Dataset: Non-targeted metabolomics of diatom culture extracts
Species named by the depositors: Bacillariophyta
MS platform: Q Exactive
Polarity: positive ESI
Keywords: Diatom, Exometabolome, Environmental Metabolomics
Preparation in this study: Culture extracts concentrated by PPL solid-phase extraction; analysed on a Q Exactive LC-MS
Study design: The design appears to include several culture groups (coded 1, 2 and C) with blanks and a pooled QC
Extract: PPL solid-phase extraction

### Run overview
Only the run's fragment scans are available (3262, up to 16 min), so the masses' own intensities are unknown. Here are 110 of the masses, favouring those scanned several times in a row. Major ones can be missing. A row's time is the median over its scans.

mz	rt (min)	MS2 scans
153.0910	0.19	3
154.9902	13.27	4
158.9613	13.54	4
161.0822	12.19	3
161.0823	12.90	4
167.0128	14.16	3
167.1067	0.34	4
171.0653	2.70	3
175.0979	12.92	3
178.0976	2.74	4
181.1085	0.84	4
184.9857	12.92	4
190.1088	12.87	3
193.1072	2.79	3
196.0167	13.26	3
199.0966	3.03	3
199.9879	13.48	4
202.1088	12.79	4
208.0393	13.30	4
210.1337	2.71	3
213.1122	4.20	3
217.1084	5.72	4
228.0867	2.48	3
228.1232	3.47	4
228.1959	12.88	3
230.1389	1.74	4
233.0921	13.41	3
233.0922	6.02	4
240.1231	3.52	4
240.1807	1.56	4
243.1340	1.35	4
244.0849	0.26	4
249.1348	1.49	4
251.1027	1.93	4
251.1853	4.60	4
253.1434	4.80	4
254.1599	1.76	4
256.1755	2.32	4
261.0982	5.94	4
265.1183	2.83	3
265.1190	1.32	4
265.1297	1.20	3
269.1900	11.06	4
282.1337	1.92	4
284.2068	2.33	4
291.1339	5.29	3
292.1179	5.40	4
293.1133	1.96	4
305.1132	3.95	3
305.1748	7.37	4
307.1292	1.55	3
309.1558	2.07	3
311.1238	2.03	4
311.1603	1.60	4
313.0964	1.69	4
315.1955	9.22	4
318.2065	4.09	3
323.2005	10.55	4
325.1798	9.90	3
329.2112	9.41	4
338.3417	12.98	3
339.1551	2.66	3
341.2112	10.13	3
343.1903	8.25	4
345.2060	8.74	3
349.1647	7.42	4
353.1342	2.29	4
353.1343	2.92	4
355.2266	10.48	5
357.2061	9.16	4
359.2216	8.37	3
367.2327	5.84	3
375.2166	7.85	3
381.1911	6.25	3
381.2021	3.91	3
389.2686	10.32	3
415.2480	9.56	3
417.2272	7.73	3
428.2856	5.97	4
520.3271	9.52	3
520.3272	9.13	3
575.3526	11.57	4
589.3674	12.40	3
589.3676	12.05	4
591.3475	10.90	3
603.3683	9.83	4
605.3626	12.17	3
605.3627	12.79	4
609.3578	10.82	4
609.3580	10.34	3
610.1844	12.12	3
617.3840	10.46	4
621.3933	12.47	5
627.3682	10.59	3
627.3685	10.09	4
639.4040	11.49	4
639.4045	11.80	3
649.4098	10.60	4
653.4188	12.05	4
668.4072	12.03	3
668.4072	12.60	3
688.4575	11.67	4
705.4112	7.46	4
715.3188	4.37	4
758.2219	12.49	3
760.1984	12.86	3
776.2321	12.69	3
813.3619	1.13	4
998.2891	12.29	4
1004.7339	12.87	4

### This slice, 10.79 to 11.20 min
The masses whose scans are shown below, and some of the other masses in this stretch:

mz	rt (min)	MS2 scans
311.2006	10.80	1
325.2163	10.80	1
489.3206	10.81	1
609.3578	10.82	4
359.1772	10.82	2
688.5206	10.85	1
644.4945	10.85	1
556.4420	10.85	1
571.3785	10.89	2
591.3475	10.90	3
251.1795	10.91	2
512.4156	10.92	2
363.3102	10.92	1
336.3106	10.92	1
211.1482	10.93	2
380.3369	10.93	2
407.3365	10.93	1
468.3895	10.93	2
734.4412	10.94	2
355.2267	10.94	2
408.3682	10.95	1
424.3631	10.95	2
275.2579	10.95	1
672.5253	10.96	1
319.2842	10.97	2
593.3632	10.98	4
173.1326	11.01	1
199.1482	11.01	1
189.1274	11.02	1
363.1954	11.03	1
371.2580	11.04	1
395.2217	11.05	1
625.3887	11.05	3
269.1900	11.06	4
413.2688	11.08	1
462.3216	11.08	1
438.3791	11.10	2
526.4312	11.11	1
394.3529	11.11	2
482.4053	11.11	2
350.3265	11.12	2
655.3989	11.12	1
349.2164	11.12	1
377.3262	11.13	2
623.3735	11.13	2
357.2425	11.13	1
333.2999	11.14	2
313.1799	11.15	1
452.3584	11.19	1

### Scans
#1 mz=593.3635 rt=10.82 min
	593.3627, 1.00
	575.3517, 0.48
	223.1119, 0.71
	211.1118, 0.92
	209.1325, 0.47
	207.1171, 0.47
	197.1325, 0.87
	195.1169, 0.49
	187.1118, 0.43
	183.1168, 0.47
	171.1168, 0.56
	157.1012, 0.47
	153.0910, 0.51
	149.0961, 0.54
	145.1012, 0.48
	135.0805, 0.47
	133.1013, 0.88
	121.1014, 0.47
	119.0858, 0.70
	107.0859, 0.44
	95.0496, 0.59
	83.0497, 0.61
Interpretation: Ion formula probably C40H49O4+.
Annotated peaks: 593.3627 = precursor; 575.3517 = C40H47O3+ loss of H2O; 223.1119 = C16H15O+; 211.1118 = C15H15O+; 209.1325 = C16H17+; 207.1171 = C16H15+; 197.1325 = C15H17+; 195.1169 = C15H15+; 187.1118 = C13H15O+; 183.1168 = C14H15+; 171.1168 = C13H15+; 157.1012 = C12H13+; 153.0910 = C9H13O2+; 119.0858 = C9H11+; 107.0859 = C8H11+; 95.0496 = C6H7O+; 83.0497 = C5H7O+

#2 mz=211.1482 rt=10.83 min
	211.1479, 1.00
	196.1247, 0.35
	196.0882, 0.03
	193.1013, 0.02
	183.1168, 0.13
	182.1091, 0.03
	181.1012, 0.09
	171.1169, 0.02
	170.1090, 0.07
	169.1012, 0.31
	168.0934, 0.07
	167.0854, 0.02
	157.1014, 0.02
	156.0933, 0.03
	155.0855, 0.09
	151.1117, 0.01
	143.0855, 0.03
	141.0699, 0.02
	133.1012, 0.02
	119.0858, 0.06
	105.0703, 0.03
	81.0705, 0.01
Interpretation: Composition C16H19+; not identified further.
Annotated peaks: 211.1479 = precursor; 196.1247 = C15H16+•; 183.1168 = C14H15+ loss of C2H4; 181.1012 = C14H13+ loss of C2H6; 171.1169 = C13H15+ loss of C3H4; 170.1090 = C13H14+•; 169.1012 = C13H13+ loss of C3H6; 168.0934 = C13H12+•; 167.0854 = C13H11+ loss of C3H8; 157.1014 = C12H13+ loss of C4H6; 155.0855 = C12H11+ loss of C4H8; 143.0855 = C11H11+ loss of C5H8; 141.0699 = C11H9+ loss of C5H10; 119.0858 = C9H11+ loss of C7H8; 105.0703 = C8H9+; 81.0705 = C6H9+

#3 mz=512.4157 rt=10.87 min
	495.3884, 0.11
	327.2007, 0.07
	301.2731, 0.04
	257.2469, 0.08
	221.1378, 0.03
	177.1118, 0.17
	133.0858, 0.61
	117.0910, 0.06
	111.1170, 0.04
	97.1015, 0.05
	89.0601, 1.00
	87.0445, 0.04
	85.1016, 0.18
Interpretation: [M+NH4]+ of C26H54O8; probably Dodecylheptaglycol, CCCCCCCCCCCCOCCOCCOCCOCCOCCOCCOCCO or a near isomer. Class: Organooxygen compounds.
Annotated peaks: 495.3884 = C26H55O8+ loss of NH3; 327.2007 = C14H31O8+; 257.2469 = C16H33O2+; 177.1118 = C8H17O4+; 117.0910 = C6H13O2+; 97.1015 = C7H13+; 89.0601 = C4H9O2+; 87.0445 = C4H7O2+; 85.1016 = C6H13+

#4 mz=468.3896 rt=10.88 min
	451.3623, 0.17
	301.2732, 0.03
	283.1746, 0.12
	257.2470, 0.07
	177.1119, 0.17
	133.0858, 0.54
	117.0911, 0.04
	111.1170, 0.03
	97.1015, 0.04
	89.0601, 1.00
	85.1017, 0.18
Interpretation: Ion C24H54NO7+, likely [M+NH4]+ of C24H50O7; structure open. Class: Organooxygen compounds.
Chance of each structure for C24H50O7 [M+NH4]+: Hexaethylene glycol monododecyl ether, CCCCCCCCCCCCOCCOCCOCCOCCOCCOCCO (0.38); CCCCCCCCCCC(C)OCCOCCOCCOCCOCCOCCO (in silico) (0.05); none of these (0.57)
Annotated peaks: 451.3623 = C24H51O7+ loss of NH3; 283.1746 = C12H27O7+; 257.2470 = C16H33O2+; 97.1015 = C7H13+; 85.1017 = C6H13+

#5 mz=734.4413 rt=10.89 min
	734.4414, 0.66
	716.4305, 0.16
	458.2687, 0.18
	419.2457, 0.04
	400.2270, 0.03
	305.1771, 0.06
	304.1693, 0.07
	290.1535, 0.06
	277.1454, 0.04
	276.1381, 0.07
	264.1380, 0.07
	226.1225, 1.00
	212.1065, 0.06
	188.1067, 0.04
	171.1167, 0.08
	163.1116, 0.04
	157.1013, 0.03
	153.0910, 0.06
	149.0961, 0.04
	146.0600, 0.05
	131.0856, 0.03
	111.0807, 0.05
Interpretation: Neutral losses: H2O to 716.4305. Tentative formulas, best first: C47H60NO6+, score 0.87. Assuming C47H60NO6+: assigned product ions: 716.4305 C47H58NO5+, 458.2687 C30H36NO3+, 304.1693 C21H22NO+, 290.1535 C20H20NO+, 276.1381 C19H18NO+, 264.1380 C18H18NO+, 226.1225 C15H16NO+, 212.1065 C14H14NO+, 188.1067 C12H14NO+, 171.1167 C13H15+, 163.1116 C11H15O+, 153.0910 C9H13O2+, 146.0600 C9H8NO+, 111.0807 C7H11O+. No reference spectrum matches.

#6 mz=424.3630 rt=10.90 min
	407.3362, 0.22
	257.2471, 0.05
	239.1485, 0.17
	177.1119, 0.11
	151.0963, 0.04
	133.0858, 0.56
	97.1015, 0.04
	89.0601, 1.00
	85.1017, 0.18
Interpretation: [M+NH4]+ of C22H46O6; probably Laureth-5, CCCCCCCCCCCCOCCOCCOCCOCCOCCO or a near isomer. Class: Organooxygen compounds.
Annotated peaks: 407.3362 = C22H47O6+ loss of NH3; 239.1485 = C10H23O6+; 151.0963 = C6H15O4+; 97.1015 = C7H13+; 85.1017 = C6H13+

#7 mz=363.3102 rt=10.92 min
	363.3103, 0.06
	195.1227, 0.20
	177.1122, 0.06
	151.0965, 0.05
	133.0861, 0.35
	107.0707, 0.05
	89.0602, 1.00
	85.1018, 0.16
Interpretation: Composition C20H43O5+; not identified further. Class: Organooxygen compounds.
Annotated peaks: 363.3103 = precursor; 195.1227 = C8H19O5+; 151.0965 = C6H15O4+; 107.0707 = C4H11O3+; 85.1018 = C6H13+

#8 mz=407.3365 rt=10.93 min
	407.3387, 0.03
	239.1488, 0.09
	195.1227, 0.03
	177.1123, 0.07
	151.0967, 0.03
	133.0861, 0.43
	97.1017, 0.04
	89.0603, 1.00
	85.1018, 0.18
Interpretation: Appears at about the same time as scan 6, and together they fit one molecule, C22H46O6, as [M+NH4]+ there and [M+H]+ here. Tentative: Laureth-5 (C22H46O6, [M+H]+), CCCCCCCCCCCCOCCOCCOCCOCCOCCO, or a close isomer. Branching and double-bond position are not determined by this spectrum. Belongs to Organooxygen compounds.
Annotated peaks: 407.3387 = precursor; 239.1488 = C10H23O6+; 195.1227 = C8H19O5+; 151.0967 = C6H15O4+; 97.1017 = C7H13+; 85.1018 = C6H13+

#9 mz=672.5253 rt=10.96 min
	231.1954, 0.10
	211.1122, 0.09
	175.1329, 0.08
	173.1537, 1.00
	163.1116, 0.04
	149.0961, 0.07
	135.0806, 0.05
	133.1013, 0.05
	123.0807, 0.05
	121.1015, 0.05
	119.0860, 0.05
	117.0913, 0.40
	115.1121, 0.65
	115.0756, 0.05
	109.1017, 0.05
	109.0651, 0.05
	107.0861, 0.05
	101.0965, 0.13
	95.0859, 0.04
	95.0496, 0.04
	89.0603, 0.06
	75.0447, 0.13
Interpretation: Ion C34H74NO11+, likely [M+NH4]+ of C34H70O11; structure open. Class: Organooxygen compounds.
Chance of each structure for C34H70O11 [M+NH4]+: CCCCOC(C)COC(C)COC(C)COC(C)COC(C)COC(C)COC(C)COC(C)COC(C)COC(C)CO (0.15); CCCCOCC(C)OCC(C)OCC(C)OCC(C)OCC(C)OCC(C)OCC(C)OCC(C)OCC(C)OCC(C)O (in silico) (0.12); none of these (0.73)
Annotated peaks: 231.1954 = C13H27O3+; 211.1122 = C15H15O+; 175.1329 = C9H19O3+; 173.1537 = C10H21O2+; 163.1116 = C11H15O+; 119.0860 = C9H11+; 117.0913 = C6H13O2+; 115.1121 = C7H15O+; 115.0756 = C6H11O2+; 109.1017 = C8H13+; 109.0651 = C7H9O+; 107.0861 = C8H11+; 101.0965 = C6H13O+; 95.0859 = C7H11+; 95.0496 = C6H7O+; 89.0603 = C4H9O2+; 75.0447 = C3H7O2+

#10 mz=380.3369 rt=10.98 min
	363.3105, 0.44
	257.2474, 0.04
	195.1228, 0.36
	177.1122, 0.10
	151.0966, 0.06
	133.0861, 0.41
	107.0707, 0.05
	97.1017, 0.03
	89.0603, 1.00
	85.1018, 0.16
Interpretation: [M+NH4]+ of C20H42O5; probably 3,6,9,12-Tetraoxatetracosan-1-ol, CCCCCCCCCCCCOCCOCCOCCOCCO or a near isomer. Class: Organooxygen compounds.
Annotated peaks: 363.3105 = C20H43O5+ loss of NH3; 195.1228 = C8H19O5+; 151.0966 = C6H15O4+; 107.0707 = C4H11O3+; 85.1018 = C6H13+

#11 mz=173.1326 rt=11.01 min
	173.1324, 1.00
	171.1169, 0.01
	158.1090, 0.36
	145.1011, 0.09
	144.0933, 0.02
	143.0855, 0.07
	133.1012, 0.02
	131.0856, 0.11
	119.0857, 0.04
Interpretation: Composition C13H17+; not identified further. May be an in-source fragment.
Annotated peaks: 173.1324 = precursor; 158.1090 = C12H14+•; 143.0855 = C11H11+ loss of C2H6; 131.0856 = C10H11+ loss of C3H6; 119.0857 = C9H11+ loss of C4H6

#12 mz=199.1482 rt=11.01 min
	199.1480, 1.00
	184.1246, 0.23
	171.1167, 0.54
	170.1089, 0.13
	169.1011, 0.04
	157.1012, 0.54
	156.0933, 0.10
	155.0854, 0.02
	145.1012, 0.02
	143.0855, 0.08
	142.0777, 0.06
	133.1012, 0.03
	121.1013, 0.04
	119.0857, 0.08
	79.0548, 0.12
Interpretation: Composition C15H19+; not identified further.
Annotated peaks: 199.1480 = precursor; 184.1246 = C14H16+•; 171.1167 = C13H15+ loss of C2H4; 170.1089 = C13H14+•; 169.1011 = C13H13+ loss of C2H6; 157.1012 = C12H13+ loss of C3H6; 156.0933 = C12H12+•; 143.0855 = C11H11+ loss of C4H8; 142.0777 = C11H10+•; 119.0857 = C9H11+ loss of C6H8; 79.0548 = C6H7+

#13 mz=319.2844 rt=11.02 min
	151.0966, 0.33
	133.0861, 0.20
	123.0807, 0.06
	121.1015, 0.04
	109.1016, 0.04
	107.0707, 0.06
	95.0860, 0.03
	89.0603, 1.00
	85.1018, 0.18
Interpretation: [M+H]+ of C18H38O4; probably Triethylene Glycol Monododecyl Ether, CCCCCCCCCCCCOCCOCCOCCO or a near isomer. Class: Organooxygen compounds.
Annotated peaks: 151.0966 = C6H15O4+; 107.0707 = C4H11O3+; 85.1018 = C6H13+

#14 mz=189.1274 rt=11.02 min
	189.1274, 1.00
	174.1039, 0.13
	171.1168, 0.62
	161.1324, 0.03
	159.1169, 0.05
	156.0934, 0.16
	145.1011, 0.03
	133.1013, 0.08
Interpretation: Composition C13H17O+; not identified further.
Annotated peaks: 189.1274 = precursor; 174.1039 = C12H14O+•; 171.1168 = C13H15+ loss of H2O; 161.1324 = C12H17+ loss of CO; 159.1169 = C12H15+ loss of CH2O; 156.0934 = C12H12+•

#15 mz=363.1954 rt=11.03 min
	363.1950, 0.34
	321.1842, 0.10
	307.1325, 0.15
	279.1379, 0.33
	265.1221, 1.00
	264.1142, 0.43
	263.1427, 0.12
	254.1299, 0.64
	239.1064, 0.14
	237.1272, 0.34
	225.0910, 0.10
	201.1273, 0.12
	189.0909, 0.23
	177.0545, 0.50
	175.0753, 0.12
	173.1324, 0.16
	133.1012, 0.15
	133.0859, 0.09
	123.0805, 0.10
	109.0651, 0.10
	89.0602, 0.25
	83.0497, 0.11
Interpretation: Composition C24H27O3+; not identified further.
Annotated peaks: 363.1950 = precursor; 307.1325 = C20H19O3+ loss of C4H8; 279.1379 = C19H19O2+ loss of C5H8O; 265.1221 = C18H17O2+ loss of C6H10O; 264.1142 = C18H16O2+•; 263.1427 = C19H19O+; 254.1299 = C17H18O2+•; 239.1064 = C16H15O2+; 237.1272 = C17H17O+; 225.0910 = C15H13O2+; 201.1273 = C14H17O+; 189.0909 = C12H13O2+; 177.0545 = C10H9O3+; 175.0753 = C11H11O2+; 173.1324 = C13H17+; 109.0651 = C7H9O+; 83.0497 = C5H7O+

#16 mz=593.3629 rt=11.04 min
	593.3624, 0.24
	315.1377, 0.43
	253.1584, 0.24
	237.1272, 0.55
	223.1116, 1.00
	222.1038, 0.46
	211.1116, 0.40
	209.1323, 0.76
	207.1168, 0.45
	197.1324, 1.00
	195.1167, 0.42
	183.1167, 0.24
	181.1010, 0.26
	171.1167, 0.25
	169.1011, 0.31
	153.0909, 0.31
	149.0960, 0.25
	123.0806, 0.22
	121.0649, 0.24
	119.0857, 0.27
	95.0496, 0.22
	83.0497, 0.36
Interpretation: Ion formula probably C40H49O4+.
Annotated peaks: 593.3624 = precursor; 315.1377 = C22H19O2+; 253.1584 = C18H21O+; 237.1272 = C17H17O+; 223.1116 = C16H15O+; 222.1038 = C16H14O+•; 211.1116 = C15H15O+; 209.1323 = C16H17+; 207.1168 = C16H15+; 197.1324 = C15H17+; 195.1167 = C15H15+; 183.1167 = C14H15+; 181.1010 = C14H13+; 171.1167 = C13H15+; 169.1011 = C13H13+; 153.0909 = C9H13O2+; 121.0649 = C8H9O+; 119.0857 = C9H11+; 95.0496 = C6H7O+; 83.0497 = C5H7O+

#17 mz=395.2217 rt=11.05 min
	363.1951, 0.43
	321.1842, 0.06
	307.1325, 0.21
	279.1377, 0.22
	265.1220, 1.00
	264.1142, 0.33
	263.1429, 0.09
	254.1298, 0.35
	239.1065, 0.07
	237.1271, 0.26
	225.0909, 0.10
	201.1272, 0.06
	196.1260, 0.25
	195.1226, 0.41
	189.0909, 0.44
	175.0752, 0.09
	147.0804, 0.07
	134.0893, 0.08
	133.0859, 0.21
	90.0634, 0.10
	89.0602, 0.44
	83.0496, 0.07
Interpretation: Ion C25H31O4+, likely [M+H]+ of C25H30O4; structure open.
Annotated peaks: 363.1951 = C24H27O3+ loss of CH4O; 307.1325 = C20H19O3+ loss of C5H12O; 279.1377 = C19H19O2+; 265.1220 = C18H17O2+; 264.1142 = C18H16O2+•; 263.1429 = C19H19O+; 254.1298 = C17H18O2+•; 239.1065 = C16H15O2+; 237.1271 = C17H17O+; 225.0909 = C15H13O2+; 201.1272 = C14H17O+; 189.0909 = C12H13O2+; 175.0752 = C11H11O2+; 147.0804 = C10H11O+; 83.0496 = C5H7O+

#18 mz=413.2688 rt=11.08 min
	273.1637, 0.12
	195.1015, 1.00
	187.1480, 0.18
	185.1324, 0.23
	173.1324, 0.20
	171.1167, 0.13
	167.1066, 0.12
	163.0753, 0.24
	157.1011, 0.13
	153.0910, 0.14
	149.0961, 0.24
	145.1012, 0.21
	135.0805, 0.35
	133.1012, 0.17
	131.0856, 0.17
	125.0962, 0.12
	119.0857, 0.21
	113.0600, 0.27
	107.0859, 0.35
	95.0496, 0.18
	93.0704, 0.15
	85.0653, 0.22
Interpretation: Composition C26H37O4+; not identified further.
Annotated peaks: 195.1015 = C11H15O3+; 187.1480 = C14H19+; 185.1324 = C14H17+; 173.1324 = C13H17+; 171.1167 = C13H15+; 167.1066 = C10H15O2+; 163.0753 = C10H11O2+; 157.1011 = C12H13+; 153.0910 = C9H13O2+; 131.0856 = C10H11+; 125.0962 = C8H13O+; 119.0857 = C9H11+; 113.0600 = C6H9O2+; 107.0859 = C8H11+; 95.0496 = C6H7O+; 93.0704 = C7H9+; 85.0653 = C5H9O+

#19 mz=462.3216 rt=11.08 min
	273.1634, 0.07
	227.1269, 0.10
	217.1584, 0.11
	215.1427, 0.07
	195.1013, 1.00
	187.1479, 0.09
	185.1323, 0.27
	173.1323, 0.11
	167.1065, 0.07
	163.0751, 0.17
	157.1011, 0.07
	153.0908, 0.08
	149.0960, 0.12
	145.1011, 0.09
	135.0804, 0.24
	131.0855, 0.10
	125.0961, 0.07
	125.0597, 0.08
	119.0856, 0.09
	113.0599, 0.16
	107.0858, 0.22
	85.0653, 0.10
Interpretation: Composition C27H44NO5+; not identified further.
Annotated peaks: 217.1584 = C15H21O+; 215.1427 = C15H19O+; 195.1013 = C11H15O3+; 187.1479 = C14H19+; 185.1323 = C14H17+; 173.1323 = C13H17+; 167.1065 = C10H15O2+; 163.0751 = C10H11O2+; 157.1011 = C12H13+; 153.0908 = C9H13O2+; 131.0855 = C10H11+; 125.0961 = C8H13O+; 125.0597 = C7H9O2+; 119.0856 = C9H11+; 113.0599 = C6H9O2+; 107.0858 = C8H11+; 85.0653 = C5H9O+

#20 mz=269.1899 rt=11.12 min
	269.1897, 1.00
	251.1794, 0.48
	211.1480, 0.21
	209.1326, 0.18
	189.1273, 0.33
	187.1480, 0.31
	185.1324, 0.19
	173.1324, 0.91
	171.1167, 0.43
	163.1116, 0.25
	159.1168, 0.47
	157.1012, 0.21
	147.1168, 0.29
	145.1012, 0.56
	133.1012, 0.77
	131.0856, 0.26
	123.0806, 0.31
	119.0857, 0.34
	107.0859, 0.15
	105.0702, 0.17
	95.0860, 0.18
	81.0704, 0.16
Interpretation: Composition C19H25O+; not identified further.
Annotated peaks: 269.1897 = precursor; 251.1794 = C19H23+ loss of H2O; 211.1480 = C16H19+ loss of C3H6O; 209.1326 = C16H17+ loss of C3H8O; 189.1273 = C13H17O+ loss of C6H8; 187.1480 = C14H19+ loss of C5H6O; 185.1324 = C14H17+ loss of C5H8O; 173.1324 = C13H17+ loss of C6H8O; 171.1167 = C13H15+ loss of C6H10O; 163.1116 = C11H15O+; 159.1168 = C12H15+; 157.1012 = C12H13+; 147.1168 = C11H15+; 131.0856 = C10H11+; 119.0857 = C9H11+; 107.0859 = C8H11+; 105.0702 = C8H9+; 95.0860 = C7H11+; 81.0704 = C6H9+

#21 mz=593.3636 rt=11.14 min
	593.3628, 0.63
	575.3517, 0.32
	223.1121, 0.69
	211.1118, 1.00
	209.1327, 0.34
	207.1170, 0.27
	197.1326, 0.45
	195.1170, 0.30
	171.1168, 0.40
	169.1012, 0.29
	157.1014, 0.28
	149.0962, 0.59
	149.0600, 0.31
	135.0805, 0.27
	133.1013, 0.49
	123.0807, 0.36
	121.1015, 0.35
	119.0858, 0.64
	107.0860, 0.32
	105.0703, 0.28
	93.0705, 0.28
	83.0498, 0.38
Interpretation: Ion formula probably C40H49O4+.
Annotated peaks: 593.3628 = precursor; 575.3517 = C40H47O3+ loss of H2O; 223.1121 = C16H15O+; 211.1118 = C15H15O+; 209.1327 = C16H17+; 207.1170 = C16H15+; 197.1326 = C15H17+; 195.1170 = C15H15+; 171.1168 = C13H15+; 169.1012 = C13H13+; 157.1014 = C12H13+; 149.0600 = C9H9O2+; 119.0858 = C9H11+; 107.0860 = C8H11+; 105.0703 = C8H9+; 93.0705 = C7H9+; 83.0498 = C5H7O+

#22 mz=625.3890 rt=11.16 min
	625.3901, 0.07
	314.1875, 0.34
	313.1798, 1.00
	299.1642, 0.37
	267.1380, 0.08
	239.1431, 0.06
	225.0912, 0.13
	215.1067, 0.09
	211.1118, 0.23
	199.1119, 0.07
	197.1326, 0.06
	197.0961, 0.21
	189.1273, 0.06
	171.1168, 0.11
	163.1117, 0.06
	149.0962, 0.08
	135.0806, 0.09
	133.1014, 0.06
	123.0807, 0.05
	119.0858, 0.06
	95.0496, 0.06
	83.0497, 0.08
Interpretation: Tentative formulas, best first: C41H53O5+, score 0.64. The first would be C41H52O5 as [M+H]+. Assuming C41H53O5+: assigned product ions: 313.1798 C20H25O3+, 299.1642 C19H23O3+, 267.1380 C18H19O2+, 239.1431 C17H19O+, 225.0912 C15H13O2+, 215.1067 C14H15O2+, 211.1118 C15H15O+, 199.1119 C14H15O+, 197.1326 C15H17+, 197.0961 C14H13O+, 189.1273 C13H17O+, 171.1168 C13H15+, 163.1117 C11H15O+, 119.0858 C9H11+, 95.0496 C6H7O+, 83.0497 C5H7O+. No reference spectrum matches.

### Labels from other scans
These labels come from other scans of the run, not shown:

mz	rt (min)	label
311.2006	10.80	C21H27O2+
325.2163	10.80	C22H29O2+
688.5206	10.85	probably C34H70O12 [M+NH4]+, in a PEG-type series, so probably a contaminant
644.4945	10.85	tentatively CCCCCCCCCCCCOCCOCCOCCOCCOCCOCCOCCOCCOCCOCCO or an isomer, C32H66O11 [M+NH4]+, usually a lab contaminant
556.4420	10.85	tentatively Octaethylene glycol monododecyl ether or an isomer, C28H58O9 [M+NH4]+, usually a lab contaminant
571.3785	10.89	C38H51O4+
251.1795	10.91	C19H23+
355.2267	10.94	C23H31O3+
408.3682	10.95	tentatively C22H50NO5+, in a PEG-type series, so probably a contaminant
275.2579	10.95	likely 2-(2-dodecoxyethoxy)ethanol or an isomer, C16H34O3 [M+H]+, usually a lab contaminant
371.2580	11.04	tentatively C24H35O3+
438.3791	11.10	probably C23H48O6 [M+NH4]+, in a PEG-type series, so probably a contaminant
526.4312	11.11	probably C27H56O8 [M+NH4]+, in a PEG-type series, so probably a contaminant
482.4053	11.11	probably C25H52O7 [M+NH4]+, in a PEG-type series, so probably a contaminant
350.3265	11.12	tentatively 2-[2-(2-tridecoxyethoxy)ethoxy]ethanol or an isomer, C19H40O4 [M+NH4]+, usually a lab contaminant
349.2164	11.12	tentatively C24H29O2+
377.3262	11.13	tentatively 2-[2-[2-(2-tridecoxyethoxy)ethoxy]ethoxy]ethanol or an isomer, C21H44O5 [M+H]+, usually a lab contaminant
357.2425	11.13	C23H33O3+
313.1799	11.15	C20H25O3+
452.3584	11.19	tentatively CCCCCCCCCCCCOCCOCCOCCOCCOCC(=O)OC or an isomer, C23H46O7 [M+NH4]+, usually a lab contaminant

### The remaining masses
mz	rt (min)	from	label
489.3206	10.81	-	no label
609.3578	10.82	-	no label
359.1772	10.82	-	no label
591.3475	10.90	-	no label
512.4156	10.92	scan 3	likely Dodecylheptaglycol or an isomer, C26H54O8 [M+NH4]+, usually a lab contaminant
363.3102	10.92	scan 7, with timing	probably [M+H]+ of the molecule that gives 380.3369 (likely 3,6,9,12-Tetraoxatetracosan-1-ol or an isomer), usually a lab contaminant
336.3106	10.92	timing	probably [M+NH4]+ of the molecule that gives 319.2842 (likely Triethylene Glycol Monododecyl Ether or an isomer), usually a lab contaminant
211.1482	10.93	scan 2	C16H19+
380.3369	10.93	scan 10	likely 3,6,9,12-Tetraoxatetracosan-1-ol or an isomer, C20H42O5 [M+NH4]+, usually a lab contaminant
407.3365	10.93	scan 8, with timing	probably [M+H]+ of the molecule that gives 424.3631 (likely Laureth-5 or an isomer), usually a lab contaminant
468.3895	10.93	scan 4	probably C24H50O7 [M+NH4]+, in a PEG-type series, so probably a contaminant
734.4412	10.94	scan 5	no label
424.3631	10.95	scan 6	likely Laureth-5 or an isomer, C22H46O6 [M+NH4]+, usually a lab contaminant
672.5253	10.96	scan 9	probably C34H70O11 [M+NH4]+, in a PEG-type series, so probably a contaminant
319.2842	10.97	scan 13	likely Triethylene Glycol Monododecyl Ether or an isomer, C18H38O4 [M+H]+, usually a lab contaminant
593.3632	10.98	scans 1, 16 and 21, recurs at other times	tentatively C40H49O4+ (perhaps background, or a peak's tail)
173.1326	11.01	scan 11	C13H17+
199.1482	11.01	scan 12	C15H19+
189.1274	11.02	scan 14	C13H17O+
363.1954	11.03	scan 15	C24H27O3+
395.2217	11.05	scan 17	probably C25H30O4 [M+H]+
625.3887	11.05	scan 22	no label
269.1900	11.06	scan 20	C19H25O+
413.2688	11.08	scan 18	C26H37O4+
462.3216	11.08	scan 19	C27H44NO5+
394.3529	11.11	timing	probably [M+NH4]+ of the molecule that gives 377.3262 (C21H44O5), usually a lab contaminant
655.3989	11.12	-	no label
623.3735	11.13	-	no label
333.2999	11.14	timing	probably [M+H]+ of the molecule that gives 350.3265 (tentatively 2-[2-(2-tridecoxyethoxy)ethoxy]ethanol or an isomer), usually a lab contaminant

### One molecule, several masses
- At 10.93 min, 2 masses probably come from one molecule, likely 3,6,9,12-Tetraoxatetracosan-1-ol or an isomer (C20H42O5), usually a lab contaminant: 380.3369 [M+NH4]+ and 363.3102 [M+H]+.
- At 10.95 min, 2 masses probably come from one molecule, likely Laureth-5 or an isomer (C22H46O6), usually a lab contaminant: 424.3631 [M+NH4]+ and 407.3365 [M+H]+.
- At 10.97 min, 2 masses probably come from one molecule, likely Triethylene Glycol Monododecyl Ether or an isomer (C18H38O4), usually a lab contaminant: 319.2842 [M+H]+ and 336.3106 [M+NH4]+.
- At 11.12 min, 2 masses probably come from one molecule, tentatively 2-[2-(2-tridecoxyethoxy)ethoxy]ethanol or an isomer (C19H40O4), usually a lab contaminant: 350.3265 [M+NH4]+ and 333.2999 [M+H]+.
- At 11.13 min, 2 masses probably come from one molecule, tentatively 2-[2-[2-(2-tridecoxyethoxy)ethoxy]ethoxy]ethanol or an isomer (C21H44O5), usually a lab contaminant: 377.3262 [M+H]+ and 394.3529 [M+NH4]+.